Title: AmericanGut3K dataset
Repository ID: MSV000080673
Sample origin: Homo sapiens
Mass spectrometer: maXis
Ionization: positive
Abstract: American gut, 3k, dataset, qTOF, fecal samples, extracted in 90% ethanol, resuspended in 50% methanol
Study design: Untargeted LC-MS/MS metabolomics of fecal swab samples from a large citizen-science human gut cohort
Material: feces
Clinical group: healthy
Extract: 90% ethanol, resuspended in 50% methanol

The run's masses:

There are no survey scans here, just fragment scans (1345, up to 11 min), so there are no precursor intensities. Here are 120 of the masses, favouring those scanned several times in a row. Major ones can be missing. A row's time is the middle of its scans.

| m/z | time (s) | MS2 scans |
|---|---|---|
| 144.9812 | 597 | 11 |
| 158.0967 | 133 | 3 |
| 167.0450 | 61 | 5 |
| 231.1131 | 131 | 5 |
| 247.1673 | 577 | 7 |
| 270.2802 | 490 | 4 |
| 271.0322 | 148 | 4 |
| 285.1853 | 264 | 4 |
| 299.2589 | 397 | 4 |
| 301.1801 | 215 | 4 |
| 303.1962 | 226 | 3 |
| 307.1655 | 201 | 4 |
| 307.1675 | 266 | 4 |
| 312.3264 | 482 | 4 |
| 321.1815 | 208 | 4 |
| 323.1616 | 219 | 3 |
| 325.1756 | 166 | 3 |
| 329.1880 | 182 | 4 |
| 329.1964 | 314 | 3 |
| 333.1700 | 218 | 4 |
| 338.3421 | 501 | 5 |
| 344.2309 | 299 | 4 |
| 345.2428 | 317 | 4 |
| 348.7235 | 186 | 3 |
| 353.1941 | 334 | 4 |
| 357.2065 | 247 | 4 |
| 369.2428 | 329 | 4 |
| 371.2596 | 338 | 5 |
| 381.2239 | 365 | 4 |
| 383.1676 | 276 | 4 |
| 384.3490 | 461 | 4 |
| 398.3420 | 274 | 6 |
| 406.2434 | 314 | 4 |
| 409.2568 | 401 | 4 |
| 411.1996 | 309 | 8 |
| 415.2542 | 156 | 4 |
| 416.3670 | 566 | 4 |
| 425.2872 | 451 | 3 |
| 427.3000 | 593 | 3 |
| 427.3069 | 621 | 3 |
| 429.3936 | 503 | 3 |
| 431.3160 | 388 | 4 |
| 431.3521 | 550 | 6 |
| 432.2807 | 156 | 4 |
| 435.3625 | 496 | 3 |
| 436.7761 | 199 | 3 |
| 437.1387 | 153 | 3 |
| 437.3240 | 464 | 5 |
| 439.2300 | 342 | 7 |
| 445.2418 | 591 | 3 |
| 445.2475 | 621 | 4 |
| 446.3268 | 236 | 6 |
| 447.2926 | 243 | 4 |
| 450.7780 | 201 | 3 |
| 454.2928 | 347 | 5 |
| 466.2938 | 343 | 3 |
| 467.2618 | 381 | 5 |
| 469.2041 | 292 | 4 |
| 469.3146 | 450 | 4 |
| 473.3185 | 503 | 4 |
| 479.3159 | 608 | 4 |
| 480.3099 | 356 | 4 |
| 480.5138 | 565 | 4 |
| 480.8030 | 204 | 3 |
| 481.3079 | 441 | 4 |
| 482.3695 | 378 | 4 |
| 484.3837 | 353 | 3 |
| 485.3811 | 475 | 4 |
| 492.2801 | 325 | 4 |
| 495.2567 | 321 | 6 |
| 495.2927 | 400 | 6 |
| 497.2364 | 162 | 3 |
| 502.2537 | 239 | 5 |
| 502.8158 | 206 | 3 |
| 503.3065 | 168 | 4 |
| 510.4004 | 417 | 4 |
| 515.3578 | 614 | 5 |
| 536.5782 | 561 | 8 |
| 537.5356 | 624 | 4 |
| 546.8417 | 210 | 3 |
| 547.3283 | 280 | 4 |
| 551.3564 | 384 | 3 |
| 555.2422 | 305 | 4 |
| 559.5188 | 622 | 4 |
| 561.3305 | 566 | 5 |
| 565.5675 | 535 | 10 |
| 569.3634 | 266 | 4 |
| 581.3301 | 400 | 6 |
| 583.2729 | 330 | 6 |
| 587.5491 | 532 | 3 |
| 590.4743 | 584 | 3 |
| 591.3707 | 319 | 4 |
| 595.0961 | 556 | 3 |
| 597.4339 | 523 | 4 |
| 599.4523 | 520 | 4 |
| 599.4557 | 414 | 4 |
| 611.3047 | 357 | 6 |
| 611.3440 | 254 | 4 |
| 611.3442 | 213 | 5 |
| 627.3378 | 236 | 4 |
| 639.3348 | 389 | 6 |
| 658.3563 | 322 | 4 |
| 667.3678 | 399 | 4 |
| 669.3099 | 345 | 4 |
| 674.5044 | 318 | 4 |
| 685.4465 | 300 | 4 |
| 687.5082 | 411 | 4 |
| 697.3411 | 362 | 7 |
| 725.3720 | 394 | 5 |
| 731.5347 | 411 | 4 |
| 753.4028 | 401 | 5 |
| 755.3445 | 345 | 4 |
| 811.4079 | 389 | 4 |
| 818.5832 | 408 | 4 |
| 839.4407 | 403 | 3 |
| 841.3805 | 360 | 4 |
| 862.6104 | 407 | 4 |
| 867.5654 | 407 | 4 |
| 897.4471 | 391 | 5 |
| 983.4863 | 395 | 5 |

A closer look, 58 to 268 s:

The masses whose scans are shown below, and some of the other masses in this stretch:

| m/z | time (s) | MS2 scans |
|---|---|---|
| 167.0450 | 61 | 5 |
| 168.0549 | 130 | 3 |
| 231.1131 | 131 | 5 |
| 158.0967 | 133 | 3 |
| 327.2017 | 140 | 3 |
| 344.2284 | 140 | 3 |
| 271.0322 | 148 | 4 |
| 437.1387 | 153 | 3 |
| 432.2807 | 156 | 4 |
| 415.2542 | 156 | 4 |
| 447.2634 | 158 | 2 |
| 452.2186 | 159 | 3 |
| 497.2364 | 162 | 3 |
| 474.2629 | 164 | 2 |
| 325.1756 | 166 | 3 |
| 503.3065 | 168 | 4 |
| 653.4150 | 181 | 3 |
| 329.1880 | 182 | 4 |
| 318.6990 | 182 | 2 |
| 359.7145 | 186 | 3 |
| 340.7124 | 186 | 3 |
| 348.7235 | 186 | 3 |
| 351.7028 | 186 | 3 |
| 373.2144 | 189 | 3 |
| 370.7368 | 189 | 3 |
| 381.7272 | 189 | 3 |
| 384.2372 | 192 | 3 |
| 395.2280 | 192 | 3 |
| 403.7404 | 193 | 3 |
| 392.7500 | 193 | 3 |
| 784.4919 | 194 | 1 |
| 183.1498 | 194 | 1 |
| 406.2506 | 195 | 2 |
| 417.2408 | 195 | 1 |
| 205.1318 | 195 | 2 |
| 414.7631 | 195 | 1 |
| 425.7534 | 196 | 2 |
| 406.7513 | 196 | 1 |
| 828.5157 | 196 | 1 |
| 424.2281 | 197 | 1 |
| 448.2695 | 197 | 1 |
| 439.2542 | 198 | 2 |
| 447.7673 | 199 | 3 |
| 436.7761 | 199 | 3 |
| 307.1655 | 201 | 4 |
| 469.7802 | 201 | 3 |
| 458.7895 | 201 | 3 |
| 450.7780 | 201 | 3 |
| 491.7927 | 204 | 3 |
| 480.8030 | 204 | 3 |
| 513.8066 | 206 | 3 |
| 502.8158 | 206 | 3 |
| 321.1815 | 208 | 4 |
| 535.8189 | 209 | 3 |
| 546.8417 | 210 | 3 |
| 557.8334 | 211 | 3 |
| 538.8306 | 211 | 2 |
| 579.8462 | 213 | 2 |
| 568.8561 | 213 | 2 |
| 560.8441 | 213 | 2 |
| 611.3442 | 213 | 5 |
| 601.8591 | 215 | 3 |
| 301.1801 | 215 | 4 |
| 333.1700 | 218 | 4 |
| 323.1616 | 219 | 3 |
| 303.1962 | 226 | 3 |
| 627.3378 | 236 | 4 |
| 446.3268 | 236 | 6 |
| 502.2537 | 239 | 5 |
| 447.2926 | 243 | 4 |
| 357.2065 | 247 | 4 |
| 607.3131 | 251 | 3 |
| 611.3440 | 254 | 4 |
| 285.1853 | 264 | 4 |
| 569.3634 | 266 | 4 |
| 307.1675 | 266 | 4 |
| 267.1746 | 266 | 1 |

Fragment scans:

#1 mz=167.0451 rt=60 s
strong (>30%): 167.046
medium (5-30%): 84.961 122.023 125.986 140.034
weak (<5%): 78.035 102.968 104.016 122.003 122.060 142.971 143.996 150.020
Mass differences fit HCN to 140.034, CH3NO to 122.023. Small ions: 140.034 C6H6NO3+.

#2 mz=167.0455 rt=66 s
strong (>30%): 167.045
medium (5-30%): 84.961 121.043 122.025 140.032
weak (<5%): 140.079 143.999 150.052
The ion is C7H7N2O3+. A better scan would help confirm this.

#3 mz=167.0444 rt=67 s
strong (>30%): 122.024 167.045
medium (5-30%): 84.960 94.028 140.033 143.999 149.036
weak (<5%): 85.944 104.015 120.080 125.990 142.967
Ion C7H7N2O3+, likely [M+H]+ of C7H6N2O3; structure open.

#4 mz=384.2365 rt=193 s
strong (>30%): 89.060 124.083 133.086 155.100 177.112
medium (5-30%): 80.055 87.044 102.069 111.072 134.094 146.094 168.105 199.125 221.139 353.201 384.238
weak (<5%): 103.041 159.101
Ion C20H34NO6+, likely [M+H]+ of C20H33NO6; structure open. A better scan would help confirm this. (p = 0.72).
Annotated peaks: m/z 87.044 C4H7O2+ | m/z 89.060 C4H9O2+ | m/z 133.086 C6H13O3+ | m/z 159.101 C8H15O3+ | m/z 177.112 C8H17O4+ | m/z 221.139 C13H19NO2+• | m/z 384.238 C20H34NO6+ precursor

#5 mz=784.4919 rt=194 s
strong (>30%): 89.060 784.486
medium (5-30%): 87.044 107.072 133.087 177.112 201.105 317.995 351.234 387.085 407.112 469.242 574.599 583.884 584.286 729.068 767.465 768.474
Elutes with scan 4, and together they fit one molecule, C20H33NO6, as [M+H]+ there and [2M+NH4]+ here. Without that clue: Ion formula probably C34H74NO18+.

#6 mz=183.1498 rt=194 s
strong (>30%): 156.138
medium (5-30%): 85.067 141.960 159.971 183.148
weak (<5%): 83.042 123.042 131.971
Ion C10H19N2O+, likely [M+H]+ of C10H18N2O; structure open. A better scan would help confirm this. (p = 0.88).
Annotated peaks: m/z 156.138 C9H18NO+ (HCN lost) | m/z 183.148 C10H19N2O+ precursor

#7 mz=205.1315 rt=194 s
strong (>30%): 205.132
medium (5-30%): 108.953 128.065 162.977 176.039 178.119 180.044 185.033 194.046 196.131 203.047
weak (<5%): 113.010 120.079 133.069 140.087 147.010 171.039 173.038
Appears at about the same time as scan 6, and together they fit one molecule, C10H18N2O, as [M+H]+ there and [M+Na]+ here. So this ion is probably C10H18N2NaO+.

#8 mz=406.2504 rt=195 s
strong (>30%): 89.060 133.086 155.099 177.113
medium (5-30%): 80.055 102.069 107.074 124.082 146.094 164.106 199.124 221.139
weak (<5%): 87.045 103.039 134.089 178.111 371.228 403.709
Small ions: 133.086 C6H13O3+, 89.060 C4H9O2+.

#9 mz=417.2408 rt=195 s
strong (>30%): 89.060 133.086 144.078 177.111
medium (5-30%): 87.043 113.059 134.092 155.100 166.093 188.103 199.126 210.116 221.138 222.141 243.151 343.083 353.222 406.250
Small ions: 133.086 C6H13O3+, 89.060 C4H9O2+, 87.043 C4H7O2+.

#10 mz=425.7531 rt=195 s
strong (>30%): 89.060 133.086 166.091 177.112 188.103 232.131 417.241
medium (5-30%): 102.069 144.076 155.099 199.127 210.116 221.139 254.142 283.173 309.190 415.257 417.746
Small ions: 133.086 C6H13O3+, 89.060 C4H9O2+.

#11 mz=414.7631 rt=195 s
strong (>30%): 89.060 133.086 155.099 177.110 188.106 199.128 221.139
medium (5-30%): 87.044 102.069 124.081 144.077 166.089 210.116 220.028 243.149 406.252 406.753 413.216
Small ions: 89.060 C4H9O2+, 87.044 C4H7O2+.

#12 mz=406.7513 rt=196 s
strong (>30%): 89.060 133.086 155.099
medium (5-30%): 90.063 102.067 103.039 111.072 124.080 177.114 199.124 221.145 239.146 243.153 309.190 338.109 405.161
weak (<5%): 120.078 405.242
Small ions: 133.086 C6H13O3+, 103.039 C4H7O3+, 89.060 C4H9O2+.

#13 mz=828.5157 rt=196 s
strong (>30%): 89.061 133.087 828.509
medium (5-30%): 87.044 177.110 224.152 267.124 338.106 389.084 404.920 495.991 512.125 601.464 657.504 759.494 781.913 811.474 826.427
Ion formula probably C36H78NO19+.

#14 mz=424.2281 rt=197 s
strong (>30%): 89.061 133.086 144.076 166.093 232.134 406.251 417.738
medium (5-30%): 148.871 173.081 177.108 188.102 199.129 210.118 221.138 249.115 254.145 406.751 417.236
Small ions: 144.076 C5H10N3O2+, 133.086 C6H13O3+.

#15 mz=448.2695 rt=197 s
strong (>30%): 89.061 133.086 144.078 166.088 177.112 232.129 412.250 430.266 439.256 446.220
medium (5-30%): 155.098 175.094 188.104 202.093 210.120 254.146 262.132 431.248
Ion formula probably C25H38NO6+.

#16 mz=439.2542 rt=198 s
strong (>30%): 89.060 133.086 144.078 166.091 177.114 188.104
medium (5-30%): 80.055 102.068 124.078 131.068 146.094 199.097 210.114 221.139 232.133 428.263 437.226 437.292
Small ions: 133.086 C6H13O3+, 89.060 C4H9O2+.

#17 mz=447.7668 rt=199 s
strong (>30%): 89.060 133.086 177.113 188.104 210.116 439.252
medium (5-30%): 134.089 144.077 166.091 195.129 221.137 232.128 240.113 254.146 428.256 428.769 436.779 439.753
Small ions: 133.086 C6H13O3+, 89.060 C4H9O2+.

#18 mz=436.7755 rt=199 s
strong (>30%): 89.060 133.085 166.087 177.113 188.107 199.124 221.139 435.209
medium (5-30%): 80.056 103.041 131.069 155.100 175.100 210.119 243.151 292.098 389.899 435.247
Small ions: 89.060 C4H9O2+.

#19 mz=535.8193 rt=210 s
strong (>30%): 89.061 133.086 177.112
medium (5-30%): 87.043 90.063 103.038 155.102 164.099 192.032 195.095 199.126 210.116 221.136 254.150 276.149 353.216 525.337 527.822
Small ions: 133.086 C6H13O3+, 87.043 C4H7O2+.

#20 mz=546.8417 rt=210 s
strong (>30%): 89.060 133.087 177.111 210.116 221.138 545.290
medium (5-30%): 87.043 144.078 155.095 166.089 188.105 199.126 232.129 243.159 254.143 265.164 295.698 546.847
Small ions: 89.060 C4H9O2+, 87.043 C4H7O2+.

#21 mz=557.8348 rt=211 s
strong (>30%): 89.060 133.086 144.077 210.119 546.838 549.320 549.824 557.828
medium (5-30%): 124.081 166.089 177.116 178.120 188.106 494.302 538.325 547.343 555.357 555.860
Small ions: 133.086 C6H13O3+, 89.060 C4H9O2+.

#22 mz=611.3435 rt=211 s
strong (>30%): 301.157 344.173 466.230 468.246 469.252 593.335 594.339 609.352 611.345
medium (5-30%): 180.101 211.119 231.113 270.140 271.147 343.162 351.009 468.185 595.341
Ion formula probably C33H47N4O7+. (p = 0.60).
Annotated peaks: m/z 180.101 C10H14NO2+ | m/z 211.119 C9H15N4O2+ | m/z 231.113 C13H15N2O2+ | m/z 270.140 C21H18+• | m/z 271.147 C21H19+ | m/z 301.157 C22H21O+ | m/z 344.173 C19H24N2O4+• | m/z 466.230 C26H32N3O5+ | m/z 468.185 C25H28N2O7+• | m/z 468.246 C26H34N3O5+ | m/z 593.335 C33H45N4O6+ (H2O lost) | m/z 594.339 C33H46N4O6+• | m/z 611.345 C33H47N4O7+ precursor
Candidates for C33H46N4O7 [M+H]+, with the chance of each: 0.07 CCC1C(C=C2NC(Cc3[nH]c(CC4NC(=O)C(C(C)O)=C4C)c(C)c3CCC(=O)O)=C(CCC(=O)O)C2C)NC(=O)C1C | 0.04 CCC1=C(C)C(Cc2[nH]c(Cc3[nH]c(CC4NC(O)C(C)C4CC)c(C)c3CCC(=O)O)c(CCC(=O)O)c2CO)=NC1=O | 0.03 CCC1=C(C)C(Cc2[nH]c(Cc3[nH]c(CC4NC(O)C(C)C4CC)c(C)c3CCC(=O)O)c(CC(O)C(=O)O)c2C)=NC1=O | 0.86 other

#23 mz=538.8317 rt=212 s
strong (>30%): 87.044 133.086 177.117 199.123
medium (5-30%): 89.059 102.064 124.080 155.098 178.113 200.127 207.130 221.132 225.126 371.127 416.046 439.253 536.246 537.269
Small ions: 133.086 C6H13O3+, 89.059 C4H9O2+, 87.044 C4H7O2+.

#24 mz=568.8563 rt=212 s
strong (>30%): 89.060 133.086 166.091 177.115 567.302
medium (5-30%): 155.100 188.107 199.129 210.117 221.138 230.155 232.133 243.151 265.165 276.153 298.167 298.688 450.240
Small ions: 133.086 C6H13O3+, 89.060 C4H9O2+.

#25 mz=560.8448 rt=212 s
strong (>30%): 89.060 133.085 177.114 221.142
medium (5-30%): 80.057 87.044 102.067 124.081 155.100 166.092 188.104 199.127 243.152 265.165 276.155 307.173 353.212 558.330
Small ions: 89.060 C4H9O2+, 87.044 C4H7O2+.

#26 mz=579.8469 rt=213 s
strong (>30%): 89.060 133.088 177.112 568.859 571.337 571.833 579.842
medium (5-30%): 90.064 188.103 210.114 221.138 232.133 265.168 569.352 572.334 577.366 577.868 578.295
Small ions: 89.060 C4H9O2+.

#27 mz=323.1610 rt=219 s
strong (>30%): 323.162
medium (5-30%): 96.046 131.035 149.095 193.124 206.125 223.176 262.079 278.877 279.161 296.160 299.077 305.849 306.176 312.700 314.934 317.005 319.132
Ion formula probably C19H24NaO3+. This ion alone may not settle the call.

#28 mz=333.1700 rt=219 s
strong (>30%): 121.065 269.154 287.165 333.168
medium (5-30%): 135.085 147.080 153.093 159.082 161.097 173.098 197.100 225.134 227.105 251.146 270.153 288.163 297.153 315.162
Ion C19H25O5+, likely [M+H]+ of C19H24O5; structure open. A better scan would help confirm this. (p = 0.73).
Annotated peaks: m/z 121.065 C8H9O+ | m/z 147.080 C10H11O+ | m/z 227.105 C15H15O2+ | m/z 269.154 C18H21O2+ (CH2O2 + H2O lost) | m/z 287.165 C18H23O3+ (CH2O2 lost) | m/z 333.168 C19H25O5+ precursor

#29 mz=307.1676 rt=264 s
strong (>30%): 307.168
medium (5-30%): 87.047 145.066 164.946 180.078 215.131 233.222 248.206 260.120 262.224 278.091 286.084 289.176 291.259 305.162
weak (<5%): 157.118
The ion is C19H24NaO2+. This ion alone may not settle the call.

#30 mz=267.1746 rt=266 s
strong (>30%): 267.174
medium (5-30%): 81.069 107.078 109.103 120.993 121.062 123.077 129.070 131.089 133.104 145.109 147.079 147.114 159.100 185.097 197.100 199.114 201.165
Ion formula probably C19H23O+.

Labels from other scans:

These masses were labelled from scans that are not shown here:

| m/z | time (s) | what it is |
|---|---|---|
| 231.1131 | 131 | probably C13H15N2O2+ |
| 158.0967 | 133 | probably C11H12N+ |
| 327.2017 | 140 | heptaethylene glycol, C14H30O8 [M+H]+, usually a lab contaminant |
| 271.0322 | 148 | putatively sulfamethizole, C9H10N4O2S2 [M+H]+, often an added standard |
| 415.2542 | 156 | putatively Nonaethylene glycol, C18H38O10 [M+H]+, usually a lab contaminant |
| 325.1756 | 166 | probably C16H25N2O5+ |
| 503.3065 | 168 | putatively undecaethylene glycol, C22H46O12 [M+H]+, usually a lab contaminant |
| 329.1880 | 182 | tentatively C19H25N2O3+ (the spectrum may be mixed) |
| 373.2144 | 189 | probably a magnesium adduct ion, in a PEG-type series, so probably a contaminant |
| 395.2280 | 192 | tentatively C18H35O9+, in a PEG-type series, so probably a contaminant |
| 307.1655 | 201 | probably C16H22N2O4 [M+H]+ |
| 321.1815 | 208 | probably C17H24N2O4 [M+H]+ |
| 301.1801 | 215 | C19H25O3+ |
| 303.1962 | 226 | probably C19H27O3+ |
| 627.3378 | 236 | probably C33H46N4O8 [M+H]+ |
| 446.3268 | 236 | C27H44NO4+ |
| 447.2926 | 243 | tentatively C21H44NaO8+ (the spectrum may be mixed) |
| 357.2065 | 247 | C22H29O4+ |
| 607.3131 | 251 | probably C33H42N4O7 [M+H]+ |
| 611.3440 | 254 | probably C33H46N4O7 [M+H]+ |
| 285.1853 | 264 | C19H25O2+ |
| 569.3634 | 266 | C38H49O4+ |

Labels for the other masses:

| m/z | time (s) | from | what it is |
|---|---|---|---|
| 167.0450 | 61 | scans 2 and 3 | probably C7H6N2O3 [M+H]+ |
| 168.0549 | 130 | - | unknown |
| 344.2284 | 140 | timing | probably [M+NH4]+ of the molecule that gives 327.2017 (heptaethylene glycol), usually a lab contaminant |
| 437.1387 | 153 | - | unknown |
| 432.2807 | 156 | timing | probably [M+NH4]+ of the molecule that gives 415.2542 (putatively Nonaethylene glycol), usually a lab contaminant |
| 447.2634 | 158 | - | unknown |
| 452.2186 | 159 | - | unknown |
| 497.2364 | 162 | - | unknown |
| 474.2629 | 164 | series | probably a PEG-type polymer or detergent, one of a series with steps of C2H4O |
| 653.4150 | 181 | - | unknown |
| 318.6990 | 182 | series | probably a PEG-type polymer or detergent, one of a series with steps of C2H4O |
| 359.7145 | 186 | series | probably a PEG-type polymer or detergent, one of a series with steps of C2H4O |
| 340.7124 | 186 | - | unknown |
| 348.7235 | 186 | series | probably a PEG-type polymer or detergent, one of a series with steps of C2H4O |
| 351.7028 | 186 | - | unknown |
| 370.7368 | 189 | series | probably a PEG-type polymer or detergent, one of a series with steps of C2H4O |
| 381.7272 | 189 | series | probably a PEG-type polymer or detergent, one of a series with steps of C2H4O |
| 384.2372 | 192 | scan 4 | probably C20H33NO6 [M+H]+ |
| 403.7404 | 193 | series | probably a PEG-type polymer or detergent, one of a series with steps of C2H4O |
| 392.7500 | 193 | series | probably a PEG-type polymer or detergent, one of a series with steps of C2H4O |
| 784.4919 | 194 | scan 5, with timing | tentatively C34H74NO18+, though it may just be [2M+NH4]+ of the molecule that gives 384.2372 (C20H33NO6) |
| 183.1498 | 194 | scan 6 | probably C10H18N2O [M+H]+ |
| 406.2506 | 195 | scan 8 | unknown |
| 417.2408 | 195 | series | probably a PEG-type polymer or detergent, one of a series with steps of C2H4O |
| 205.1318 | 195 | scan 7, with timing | probably [M+Na]+ of the molecule that gives 183.1498 (C10H18N2O) |
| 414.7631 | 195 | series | probably a PEG-type polymer or detergent, one of a series with steps of C2H4O |
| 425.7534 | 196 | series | probably a PEG-type polymer or detergent, one of a series with steps of C2H4O |
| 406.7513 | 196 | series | probably a PEG-type polymer or detergent, one of a series with steps of C2H4O |
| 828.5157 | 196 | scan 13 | tentatively C36H78NO19+ |
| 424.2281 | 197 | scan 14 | unknown |
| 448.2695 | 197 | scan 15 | tentatively C25H38NO6+ |
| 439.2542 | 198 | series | probably a PEG-type polymer or detergent, one of a series with steps of C2H4O |
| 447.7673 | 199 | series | probably a PEG-type polymer or detergent, one of a series with steps of C2H4O |
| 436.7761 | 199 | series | probably a PEG-type polymer or detergent, one of a series with steps of C2H4O |
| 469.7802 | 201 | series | probably a PEG-type polymer or detergent, one of a series with steps of C2H4O |
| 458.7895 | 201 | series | probably a PEG-type polymer or detergent, one of a series with steps of C2H4O |
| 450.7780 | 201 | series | probably a PEG-type polymer or detergent, one of a series with steps of C2H4O |
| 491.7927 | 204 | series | probably a PEG-type polymer or detergent, one of a series with steps of C2H4O |
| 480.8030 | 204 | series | probably a PEG-type polymer or detergent, one of a series with steps of C2H4O |
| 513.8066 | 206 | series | probably a PEG-type polymer or detergent, one of a series with steps of C2H4O |
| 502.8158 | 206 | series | probably a PEG-type polymer or detergent, one of a series with steps of C2H4O |
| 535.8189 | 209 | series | probably a PEG-type polymer or detergent, one of a series with steps of C2H4O |
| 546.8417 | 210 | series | probably a PEG-type polymer or detergent, one of a series with steps of C2H4O |
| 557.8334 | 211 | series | probably a PEG-type polymer or detergent, one of a series with steps of C2H4O |
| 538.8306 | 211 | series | probably a PEG-type polymer or detergent, one of a series with steps of C2H4O |
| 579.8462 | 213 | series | probably a PEG-type polymer or detergent, one of a series with steps of C2H4O |
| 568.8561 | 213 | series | probably a PEG-type polymer or detergent, one of a series with steps of C2H4O |
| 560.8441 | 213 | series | probably a PEG-type polymer or detergent, one of a series with steps of C2H4O |
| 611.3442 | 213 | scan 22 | tentatively C33H47N4O7+ |
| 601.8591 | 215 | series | probably a PEG-type polymer or detergent, one of a series with steps of C2H4O |
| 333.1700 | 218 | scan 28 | probably C19H24O5 [M+H]+ |
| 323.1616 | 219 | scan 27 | tentatively C19H24NaO3+ |
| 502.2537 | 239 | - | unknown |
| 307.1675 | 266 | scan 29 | probably C19H24NaO2+ |
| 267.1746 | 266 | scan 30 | tentatively C19H23O+ |

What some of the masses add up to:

- At 140 s, 2 masses probably come from one molecule, heptaethylene glycol (C14H30O8), usually a lab contaminant: 327.2017 [M+H]+ and 344.2284 [M+NH4]+.
- At 156 s, 2 masses probably come from one molecule, putatively Nonaethylene glycol (C18H38O10), usually a lab contaminant: 415.2542 [M+H]+ and 432.2807 [M+NH4]+.
- At 194 s, 2 masses probably come from one molecule, C10H18N2O: 183.1498 [M+H]+ and 205.1318 [M+Na]+.